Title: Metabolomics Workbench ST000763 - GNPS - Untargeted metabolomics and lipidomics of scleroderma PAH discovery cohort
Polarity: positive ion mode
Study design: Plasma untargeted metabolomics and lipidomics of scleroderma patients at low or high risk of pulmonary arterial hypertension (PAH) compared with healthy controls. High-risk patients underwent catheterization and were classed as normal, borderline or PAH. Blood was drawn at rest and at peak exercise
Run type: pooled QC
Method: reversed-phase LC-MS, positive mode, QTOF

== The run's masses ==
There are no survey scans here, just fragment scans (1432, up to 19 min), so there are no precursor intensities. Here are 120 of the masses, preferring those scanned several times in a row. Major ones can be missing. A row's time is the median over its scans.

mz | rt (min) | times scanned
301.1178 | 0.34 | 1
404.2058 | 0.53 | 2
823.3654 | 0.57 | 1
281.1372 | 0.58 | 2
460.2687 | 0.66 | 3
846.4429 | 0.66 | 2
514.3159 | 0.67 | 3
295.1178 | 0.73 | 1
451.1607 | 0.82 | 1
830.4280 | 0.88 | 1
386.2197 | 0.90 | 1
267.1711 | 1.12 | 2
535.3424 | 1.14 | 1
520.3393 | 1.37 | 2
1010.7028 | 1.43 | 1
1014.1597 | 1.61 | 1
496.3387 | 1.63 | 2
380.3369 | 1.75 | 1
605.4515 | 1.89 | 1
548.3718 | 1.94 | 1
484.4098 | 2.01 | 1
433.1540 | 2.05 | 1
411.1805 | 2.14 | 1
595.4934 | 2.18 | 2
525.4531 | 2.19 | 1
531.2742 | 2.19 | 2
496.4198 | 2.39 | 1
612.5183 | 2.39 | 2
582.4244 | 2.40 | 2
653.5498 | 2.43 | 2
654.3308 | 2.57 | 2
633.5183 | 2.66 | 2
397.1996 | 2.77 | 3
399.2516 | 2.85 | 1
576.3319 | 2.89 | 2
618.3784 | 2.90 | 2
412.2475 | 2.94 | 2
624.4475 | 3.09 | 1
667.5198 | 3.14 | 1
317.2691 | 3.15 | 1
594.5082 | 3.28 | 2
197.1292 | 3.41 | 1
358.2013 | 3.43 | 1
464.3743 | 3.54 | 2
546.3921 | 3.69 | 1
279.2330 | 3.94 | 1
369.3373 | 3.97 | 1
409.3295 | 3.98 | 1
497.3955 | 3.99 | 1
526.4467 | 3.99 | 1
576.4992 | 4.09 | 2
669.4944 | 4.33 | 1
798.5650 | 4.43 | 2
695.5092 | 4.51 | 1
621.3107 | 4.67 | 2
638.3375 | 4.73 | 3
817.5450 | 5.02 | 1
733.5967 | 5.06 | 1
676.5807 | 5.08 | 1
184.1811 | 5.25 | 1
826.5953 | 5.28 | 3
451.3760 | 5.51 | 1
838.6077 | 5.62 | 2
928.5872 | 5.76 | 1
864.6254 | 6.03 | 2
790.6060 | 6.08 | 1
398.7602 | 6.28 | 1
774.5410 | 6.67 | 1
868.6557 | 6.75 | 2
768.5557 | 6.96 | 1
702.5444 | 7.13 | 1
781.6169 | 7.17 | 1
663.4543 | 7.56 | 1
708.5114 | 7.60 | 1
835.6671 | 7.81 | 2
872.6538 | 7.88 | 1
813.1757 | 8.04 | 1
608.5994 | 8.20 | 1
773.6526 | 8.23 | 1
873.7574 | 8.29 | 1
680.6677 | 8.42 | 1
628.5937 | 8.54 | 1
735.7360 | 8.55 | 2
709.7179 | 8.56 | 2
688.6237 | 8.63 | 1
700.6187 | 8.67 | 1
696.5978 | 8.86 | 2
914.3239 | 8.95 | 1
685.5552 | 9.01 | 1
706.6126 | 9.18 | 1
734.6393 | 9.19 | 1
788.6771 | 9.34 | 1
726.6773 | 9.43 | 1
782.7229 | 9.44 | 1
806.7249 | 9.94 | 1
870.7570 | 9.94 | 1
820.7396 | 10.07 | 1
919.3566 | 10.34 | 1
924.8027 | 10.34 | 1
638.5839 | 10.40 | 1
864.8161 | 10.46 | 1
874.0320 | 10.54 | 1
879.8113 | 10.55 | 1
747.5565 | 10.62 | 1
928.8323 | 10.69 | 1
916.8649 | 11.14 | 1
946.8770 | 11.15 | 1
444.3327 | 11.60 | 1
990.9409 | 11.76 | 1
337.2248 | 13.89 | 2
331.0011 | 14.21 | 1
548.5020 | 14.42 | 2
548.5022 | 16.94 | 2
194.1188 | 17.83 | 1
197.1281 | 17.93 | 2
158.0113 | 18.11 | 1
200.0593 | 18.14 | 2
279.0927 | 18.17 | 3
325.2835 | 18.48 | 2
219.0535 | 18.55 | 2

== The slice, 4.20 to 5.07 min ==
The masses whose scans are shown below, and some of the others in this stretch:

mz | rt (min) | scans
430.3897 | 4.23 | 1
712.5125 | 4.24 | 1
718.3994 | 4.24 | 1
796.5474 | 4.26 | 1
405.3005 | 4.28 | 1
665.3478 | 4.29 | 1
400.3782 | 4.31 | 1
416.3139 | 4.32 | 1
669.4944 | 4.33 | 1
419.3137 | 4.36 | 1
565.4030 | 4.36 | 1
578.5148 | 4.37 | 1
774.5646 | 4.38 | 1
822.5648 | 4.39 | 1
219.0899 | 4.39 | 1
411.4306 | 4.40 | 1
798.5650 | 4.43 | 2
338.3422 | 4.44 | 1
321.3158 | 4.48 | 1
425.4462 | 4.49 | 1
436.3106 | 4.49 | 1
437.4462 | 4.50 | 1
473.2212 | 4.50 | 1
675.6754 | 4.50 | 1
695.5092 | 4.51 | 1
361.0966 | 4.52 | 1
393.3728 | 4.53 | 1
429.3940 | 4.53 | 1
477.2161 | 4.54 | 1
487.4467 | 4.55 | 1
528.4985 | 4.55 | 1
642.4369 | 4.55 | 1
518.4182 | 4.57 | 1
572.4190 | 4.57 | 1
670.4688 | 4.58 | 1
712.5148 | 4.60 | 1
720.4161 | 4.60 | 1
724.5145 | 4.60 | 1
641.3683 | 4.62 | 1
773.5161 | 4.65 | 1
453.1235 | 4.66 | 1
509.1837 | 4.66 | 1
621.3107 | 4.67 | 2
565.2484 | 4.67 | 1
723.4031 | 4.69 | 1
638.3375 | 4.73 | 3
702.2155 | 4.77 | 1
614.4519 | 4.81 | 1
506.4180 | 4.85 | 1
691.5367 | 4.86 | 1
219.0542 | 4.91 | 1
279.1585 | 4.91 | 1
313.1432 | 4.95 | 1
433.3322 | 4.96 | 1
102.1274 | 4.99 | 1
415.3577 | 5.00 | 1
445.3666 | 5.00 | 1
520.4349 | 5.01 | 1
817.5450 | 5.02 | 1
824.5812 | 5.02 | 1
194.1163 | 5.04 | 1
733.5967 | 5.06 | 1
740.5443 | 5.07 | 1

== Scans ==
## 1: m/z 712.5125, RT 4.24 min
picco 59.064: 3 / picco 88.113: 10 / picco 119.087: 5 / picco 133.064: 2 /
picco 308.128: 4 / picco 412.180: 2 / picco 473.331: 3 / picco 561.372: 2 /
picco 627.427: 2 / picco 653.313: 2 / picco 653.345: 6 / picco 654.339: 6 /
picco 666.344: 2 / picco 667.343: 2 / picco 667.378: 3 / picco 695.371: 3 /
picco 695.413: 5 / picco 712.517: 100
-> By mass alone: 119.087 C9H11+.

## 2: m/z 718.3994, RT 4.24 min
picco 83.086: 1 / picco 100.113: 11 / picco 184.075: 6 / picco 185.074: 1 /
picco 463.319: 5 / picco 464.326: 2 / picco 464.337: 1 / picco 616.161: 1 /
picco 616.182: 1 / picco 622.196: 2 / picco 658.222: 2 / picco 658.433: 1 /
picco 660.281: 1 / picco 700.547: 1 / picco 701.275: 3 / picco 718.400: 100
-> By mass alone: 100.113 C6H14N+, 83.086 C6H11+.

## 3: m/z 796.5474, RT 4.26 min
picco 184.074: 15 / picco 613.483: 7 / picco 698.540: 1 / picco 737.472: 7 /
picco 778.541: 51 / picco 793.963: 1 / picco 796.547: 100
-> Assigned ions: 778.541 C44H77NO8P+, 184.074 C5H15NO4P+. Tentative composition C44H79NO9P+. Estimated probability 0.58.

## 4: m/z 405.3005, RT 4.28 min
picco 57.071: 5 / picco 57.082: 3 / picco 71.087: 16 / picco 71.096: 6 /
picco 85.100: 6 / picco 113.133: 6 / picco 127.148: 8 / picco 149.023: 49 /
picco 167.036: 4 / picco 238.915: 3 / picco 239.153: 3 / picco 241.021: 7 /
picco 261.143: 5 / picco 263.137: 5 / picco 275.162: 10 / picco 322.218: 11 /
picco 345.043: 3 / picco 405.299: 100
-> Composition C25H41O4+; not identified further. This scan alone may not settle the call.

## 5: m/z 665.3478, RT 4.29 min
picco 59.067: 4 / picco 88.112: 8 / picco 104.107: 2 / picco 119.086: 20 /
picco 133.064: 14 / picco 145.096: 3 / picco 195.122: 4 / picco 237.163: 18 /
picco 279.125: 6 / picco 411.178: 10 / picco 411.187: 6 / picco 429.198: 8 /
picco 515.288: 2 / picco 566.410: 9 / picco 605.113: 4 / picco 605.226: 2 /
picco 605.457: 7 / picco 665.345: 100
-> By mass alone: 119.086 C9H11+, 104.107 C5H14NO+, 88.112 C5H14N+.

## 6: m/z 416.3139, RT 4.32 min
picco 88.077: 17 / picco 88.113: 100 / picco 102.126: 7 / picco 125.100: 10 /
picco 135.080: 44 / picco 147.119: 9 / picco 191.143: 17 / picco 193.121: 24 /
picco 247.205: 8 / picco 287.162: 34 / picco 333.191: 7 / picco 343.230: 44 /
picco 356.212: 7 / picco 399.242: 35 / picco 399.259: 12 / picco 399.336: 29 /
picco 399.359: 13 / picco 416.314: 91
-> Tentative composition C26H42NO3+. This scan alone may not settle the call.

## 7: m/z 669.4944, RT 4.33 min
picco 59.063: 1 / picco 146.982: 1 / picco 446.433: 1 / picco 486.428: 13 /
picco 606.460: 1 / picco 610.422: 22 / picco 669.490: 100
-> Ranked ion formulas (unconfirmed): C35H71N2NaO6P+, score 0.18. Losses from the precursor: C3H9N to 610.422.

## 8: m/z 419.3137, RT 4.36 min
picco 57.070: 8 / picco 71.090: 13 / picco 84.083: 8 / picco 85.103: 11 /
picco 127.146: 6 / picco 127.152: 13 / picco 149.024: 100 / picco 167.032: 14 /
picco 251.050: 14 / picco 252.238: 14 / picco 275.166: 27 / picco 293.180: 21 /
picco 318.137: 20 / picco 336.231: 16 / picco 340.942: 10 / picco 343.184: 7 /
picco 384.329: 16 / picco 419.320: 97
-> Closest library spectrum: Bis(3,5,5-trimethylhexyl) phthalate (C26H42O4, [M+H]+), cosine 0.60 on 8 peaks; too weak to name it. By mass alone: 57.070 C4H9+.

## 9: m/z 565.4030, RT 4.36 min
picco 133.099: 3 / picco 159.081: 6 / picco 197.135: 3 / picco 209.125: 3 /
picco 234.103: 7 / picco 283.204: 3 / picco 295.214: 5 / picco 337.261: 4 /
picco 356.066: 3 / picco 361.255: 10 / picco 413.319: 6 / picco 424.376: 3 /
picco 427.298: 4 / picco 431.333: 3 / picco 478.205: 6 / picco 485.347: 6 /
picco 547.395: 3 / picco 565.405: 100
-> Losses from the precursor: H2O to 547.395.

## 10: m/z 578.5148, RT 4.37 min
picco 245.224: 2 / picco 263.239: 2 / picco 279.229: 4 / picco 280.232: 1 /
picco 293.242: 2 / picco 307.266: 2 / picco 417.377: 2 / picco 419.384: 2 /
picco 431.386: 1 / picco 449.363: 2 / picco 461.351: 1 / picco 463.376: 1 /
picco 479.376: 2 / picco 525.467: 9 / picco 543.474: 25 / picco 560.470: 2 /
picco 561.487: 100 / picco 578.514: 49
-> C36H68NO4+; most likely C36H64O4 as [M+NH4]+. No structure assigned. This scan alone may not settle the call. Estimated probability 0.77.
Possible structures for C36H64O4 [M+NH4]+ (probability):
  CCCCCCC1C=CC(CCCCCCCC(=O)O)C(C=CCCCCCCCC(=O)O)C1CCCCCC, p=23%
  CCCCCC1C=CC(CCCCCCCCC(=O)O)C(CC=CCCCCCCCC(=O)O)C1CCCCC, p=10%
  CCCCCC=CCC1C(CCCCCC)C=CC(CCCCCCCC(=O)O)C1CCCCCCCC(=O)O, p=9%
  CCCCCCCCC1C=CC(CCCCCC(=O)O)C(CC=CCCCCC(=O)O)C1CCCCCCCC, p=3%
  CCCCCC=CC1C(CCCCC)C=CC(CCCCCCCCC(=O)O)C1CCCCCCCCC(=O)O, p=3%
  none of these, p=52%

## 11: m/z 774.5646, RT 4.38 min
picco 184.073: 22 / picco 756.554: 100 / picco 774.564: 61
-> Fragments: 756.554 C42H79NO8P+, 184.073 C5H15NO4P+. Probably PC 34:2;O, C42H80NO9P, as [M+H]+. Estimated probability 0.75.

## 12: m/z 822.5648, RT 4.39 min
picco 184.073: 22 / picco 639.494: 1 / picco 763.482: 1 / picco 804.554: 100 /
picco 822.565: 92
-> Assigned ions: 804.554 C46H79NO8P+, 184.073 C5H15NO4P+. Probably PC 38:6;O, C46H80NO9P, as [M+H]+. Estimated probability 0.83.

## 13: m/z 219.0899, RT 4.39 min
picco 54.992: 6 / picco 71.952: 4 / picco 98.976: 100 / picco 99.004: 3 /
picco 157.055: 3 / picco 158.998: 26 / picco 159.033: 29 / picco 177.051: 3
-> Likely metal adduct ion. Estimated probability 0.71.

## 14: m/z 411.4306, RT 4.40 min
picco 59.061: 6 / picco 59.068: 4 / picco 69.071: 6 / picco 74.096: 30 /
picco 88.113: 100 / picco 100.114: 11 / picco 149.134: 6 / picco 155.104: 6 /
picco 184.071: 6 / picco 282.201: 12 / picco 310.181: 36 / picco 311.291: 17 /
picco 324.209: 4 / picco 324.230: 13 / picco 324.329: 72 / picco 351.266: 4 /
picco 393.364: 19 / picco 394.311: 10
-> Tentative composition C26H55N2O+. This scan alone may not settle the call.

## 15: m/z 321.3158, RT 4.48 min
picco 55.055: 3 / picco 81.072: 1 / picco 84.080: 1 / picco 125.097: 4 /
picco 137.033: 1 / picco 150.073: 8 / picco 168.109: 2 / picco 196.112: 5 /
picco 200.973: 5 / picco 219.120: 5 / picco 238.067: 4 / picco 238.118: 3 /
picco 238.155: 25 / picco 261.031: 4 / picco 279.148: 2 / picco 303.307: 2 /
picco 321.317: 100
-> Tentative composition C22H41O+. This scan alone may not settle the call.

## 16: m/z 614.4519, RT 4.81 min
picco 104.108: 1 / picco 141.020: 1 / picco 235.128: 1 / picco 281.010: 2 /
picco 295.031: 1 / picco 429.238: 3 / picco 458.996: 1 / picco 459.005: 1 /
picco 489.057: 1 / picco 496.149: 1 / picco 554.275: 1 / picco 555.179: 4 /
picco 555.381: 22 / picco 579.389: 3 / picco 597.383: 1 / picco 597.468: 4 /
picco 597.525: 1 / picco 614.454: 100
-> Peaks explained: 555.381 C29H57NaO6P+, 429.238 C20H39NaO6P+. A weak lead: LPC O-24:1, C32H66NO6P, [M+Na]+. Estimated probability 0.59.

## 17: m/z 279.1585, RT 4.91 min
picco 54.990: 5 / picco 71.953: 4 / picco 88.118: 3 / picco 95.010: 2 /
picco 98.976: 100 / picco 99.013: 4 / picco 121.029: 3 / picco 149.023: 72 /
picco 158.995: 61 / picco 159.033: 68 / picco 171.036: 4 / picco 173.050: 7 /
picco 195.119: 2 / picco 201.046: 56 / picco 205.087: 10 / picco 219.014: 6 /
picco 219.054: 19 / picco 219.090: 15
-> Reads as calcium adduct ion (CaC10H27N2O4+). Estimated probability 0.73.

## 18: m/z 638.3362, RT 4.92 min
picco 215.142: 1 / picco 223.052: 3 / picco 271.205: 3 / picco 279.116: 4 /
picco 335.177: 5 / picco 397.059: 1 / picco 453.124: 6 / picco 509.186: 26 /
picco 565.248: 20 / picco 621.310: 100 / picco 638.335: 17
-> Tentative composition C33H54NO7P2+. Estimated probability 0.59.
Possible structures for C33H50O7P2 [M+NH4]+ (probability):
  CC(C)(C)c1ccc(OP2OCC3(CO2)COP(=O)(Oc2ccc(C(C)(C)C)cc2C(C)(C)C)OC3)c(C(C)(C)C)c1, p=39%
  none of these, p=61%

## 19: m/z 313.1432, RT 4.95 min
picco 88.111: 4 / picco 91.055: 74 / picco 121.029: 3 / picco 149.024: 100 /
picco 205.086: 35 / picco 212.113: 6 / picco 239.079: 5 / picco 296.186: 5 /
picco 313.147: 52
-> Ranked ion formulas (unconfirmed): C19H21O4+, score 0.88. Top candidate: [M+H]+ of C19H20O4. Assuming C19H21O4+: fragments: 205.086 C12H13O3+, 149.024 C8H5O3+, 91.055 C7H7+.

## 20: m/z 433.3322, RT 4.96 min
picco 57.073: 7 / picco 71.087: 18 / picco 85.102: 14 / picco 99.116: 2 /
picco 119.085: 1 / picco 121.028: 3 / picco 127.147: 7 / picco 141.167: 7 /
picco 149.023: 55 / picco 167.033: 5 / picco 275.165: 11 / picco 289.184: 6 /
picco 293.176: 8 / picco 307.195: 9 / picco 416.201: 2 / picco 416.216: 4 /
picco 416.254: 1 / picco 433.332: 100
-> C27H45O4+; most likely C27H44O4 as [M+H]+. No structure assigned. Estimated probability 0.92. Likely class: Benzene and substituted derivatives. This scan alone may not settle the call.
Possible structures for C27H44O4 [M+H]+ (probability):
  2-O-decyl 1-O-nonyl benzene-1,2-dicarboxylate, CCCCCCCCCCOC(=O)c1ccccc1C(=O)OCCCCCCCCC, p=13%
  none of these, p=87%

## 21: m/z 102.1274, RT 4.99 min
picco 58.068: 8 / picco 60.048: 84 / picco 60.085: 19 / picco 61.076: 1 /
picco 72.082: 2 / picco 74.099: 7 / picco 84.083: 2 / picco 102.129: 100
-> Tentative composition C6H16N+. Much of the strong signal is not assigned to this ion.

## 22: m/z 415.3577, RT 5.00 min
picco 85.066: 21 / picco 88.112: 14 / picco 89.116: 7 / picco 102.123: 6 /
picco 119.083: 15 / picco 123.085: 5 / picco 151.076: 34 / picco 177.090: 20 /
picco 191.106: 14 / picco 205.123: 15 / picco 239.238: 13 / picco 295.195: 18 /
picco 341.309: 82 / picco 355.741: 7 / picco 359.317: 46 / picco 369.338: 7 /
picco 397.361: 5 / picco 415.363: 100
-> By mass alone: 88.112 C5H14N+, 85.066 C5H9O+.

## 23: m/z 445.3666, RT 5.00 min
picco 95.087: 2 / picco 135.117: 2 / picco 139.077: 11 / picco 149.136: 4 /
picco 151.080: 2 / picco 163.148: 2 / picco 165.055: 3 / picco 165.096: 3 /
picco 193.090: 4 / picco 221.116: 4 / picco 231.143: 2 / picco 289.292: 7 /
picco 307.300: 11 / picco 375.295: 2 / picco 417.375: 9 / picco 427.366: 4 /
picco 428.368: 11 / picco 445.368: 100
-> Tentative composition C29H49O3+. This scan alone may not settle the call.

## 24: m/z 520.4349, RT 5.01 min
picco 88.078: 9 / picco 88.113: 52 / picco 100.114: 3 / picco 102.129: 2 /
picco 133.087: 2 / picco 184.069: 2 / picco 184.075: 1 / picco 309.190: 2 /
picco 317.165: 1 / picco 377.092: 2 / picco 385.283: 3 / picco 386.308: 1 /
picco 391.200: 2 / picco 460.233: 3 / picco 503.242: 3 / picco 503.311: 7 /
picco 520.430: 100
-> Ranked ion formulas (unconfirmed): C32H58NO4+, score 0.18. By mass alone: 88.113 C5H14N+.

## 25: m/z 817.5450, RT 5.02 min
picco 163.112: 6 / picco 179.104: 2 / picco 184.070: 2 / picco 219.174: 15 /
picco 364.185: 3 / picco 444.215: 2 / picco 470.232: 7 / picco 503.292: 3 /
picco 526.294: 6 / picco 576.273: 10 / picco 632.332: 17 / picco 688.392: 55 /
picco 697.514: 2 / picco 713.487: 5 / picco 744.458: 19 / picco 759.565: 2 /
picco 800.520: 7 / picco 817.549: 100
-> Tentative composition C48H73N4O7+. This scan alone may not settle the call. Estimated probability 0.55.

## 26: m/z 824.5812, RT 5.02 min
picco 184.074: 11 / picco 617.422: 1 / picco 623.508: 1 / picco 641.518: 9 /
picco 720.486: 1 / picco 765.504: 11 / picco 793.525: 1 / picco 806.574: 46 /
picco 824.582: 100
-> Peaks explained: 806.574 C46H81NO8P+, 765.504 C43H74O9P+, 184.074 C5H15NO4P+. A weak lead: PC 38:5;O, C46H82NO9P, [M+H]+. Estimated probability 0.59.

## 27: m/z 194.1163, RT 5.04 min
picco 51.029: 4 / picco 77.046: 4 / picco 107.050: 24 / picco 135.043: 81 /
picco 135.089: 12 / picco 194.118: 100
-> Losses from the precursor: C3H9N to 135.043.

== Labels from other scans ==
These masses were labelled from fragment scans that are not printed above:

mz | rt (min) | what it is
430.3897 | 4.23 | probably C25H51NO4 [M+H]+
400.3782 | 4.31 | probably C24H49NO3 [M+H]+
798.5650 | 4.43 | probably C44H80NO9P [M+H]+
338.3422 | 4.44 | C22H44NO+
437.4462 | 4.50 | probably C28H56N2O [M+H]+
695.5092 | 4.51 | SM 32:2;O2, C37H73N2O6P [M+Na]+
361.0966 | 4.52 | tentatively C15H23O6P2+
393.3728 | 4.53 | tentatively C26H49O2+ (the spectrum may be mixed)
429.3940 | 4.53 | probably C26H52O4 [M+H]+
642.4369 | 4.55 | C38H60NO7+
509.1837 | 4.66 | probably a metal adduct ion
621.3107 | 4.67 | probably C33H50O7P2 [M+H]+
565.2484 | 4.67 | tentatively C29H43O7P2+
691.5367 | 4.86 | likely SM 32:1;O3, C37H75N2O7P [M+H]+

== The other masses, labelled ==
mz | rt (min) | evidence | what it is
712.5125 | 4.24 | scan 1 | no label
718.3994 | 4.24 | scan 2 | no label
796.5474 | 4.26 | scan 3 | tentatively C44H79NO9P+
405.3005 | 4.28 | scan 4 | probably C25H41O4+
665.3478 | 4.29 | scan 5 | no label
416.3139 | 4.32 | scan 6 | tentatively C26H42NO3+
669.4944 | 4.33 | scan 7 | no label
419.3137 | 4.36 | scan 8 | no label
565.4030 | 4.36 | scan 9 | no label
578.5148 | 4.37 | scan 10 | probably C36H64O4 [M+NH4]+
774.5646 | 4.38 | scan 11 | likely PC 34:2;O, C42H80NO9P [M+H]+
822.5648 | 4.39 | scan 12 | likely PC 38:6;O, C46H80NO9P [M+H]+
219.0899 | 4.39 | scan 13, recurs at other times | probably a metal adduct ion (perhaps background, or a peak's tail)
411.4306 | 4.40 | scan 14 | tentatively C26H55N2O+
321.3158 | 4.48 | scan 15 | tentatively C22H41O+
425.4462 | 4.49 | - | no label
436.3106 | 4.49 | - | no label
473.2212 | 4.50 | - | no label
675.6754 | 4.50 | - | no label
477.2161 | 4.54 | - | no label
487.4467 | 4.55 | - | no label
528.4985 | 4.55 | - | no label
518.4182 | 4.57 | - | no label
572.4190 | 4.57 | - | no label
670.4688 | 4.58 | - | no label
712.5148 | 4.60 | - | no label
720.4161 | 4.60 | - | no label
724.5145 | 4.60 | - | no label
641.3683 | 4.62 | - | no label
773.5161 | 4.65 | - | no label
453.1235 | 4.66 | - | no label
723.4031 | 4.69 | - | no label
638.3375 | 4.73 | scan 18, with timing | probably [M+NH4]+ of the molecule that gives 621.3107 (C33H50O7P2)
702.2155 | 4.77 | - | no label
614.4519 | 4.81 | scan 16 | tentatively LPC O-24:1, C32H66NO6P [M+Na]+
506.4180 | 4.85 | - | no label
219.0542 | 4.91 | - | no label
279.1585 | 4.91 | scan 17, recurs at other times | probably a calcium adduct ion (perhaps background, or a peak's tail)
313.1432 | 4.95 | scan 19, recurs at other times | no label (perhaps background, or a peak's tail)
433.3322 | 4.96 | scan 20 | probably C27H44O4 [M+H]+
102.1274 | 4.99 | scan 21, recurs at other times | tentatively C6H16N+ (the spectrum may be mixed) (perhaps background, or a peak's tail)
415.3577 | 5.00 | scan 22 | no label
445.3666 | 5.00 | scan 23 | tentatively C29H49O3+
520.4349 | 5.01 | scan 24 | no label
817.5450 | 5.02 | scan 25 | tentatively C48H73N4O7+
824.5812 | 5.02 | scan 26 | tentatively PC 38:5;O, C46H82NO9P [M+H]+
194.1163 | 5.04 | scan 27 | no label
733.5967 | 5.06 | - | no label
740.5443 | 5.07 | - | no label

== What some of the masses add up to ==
- At 4.67 min, 2 masses probably come from one molecule, C33H50O7P2: 621.3107 [M+H]+ and 638.3375 [M+NH4]+.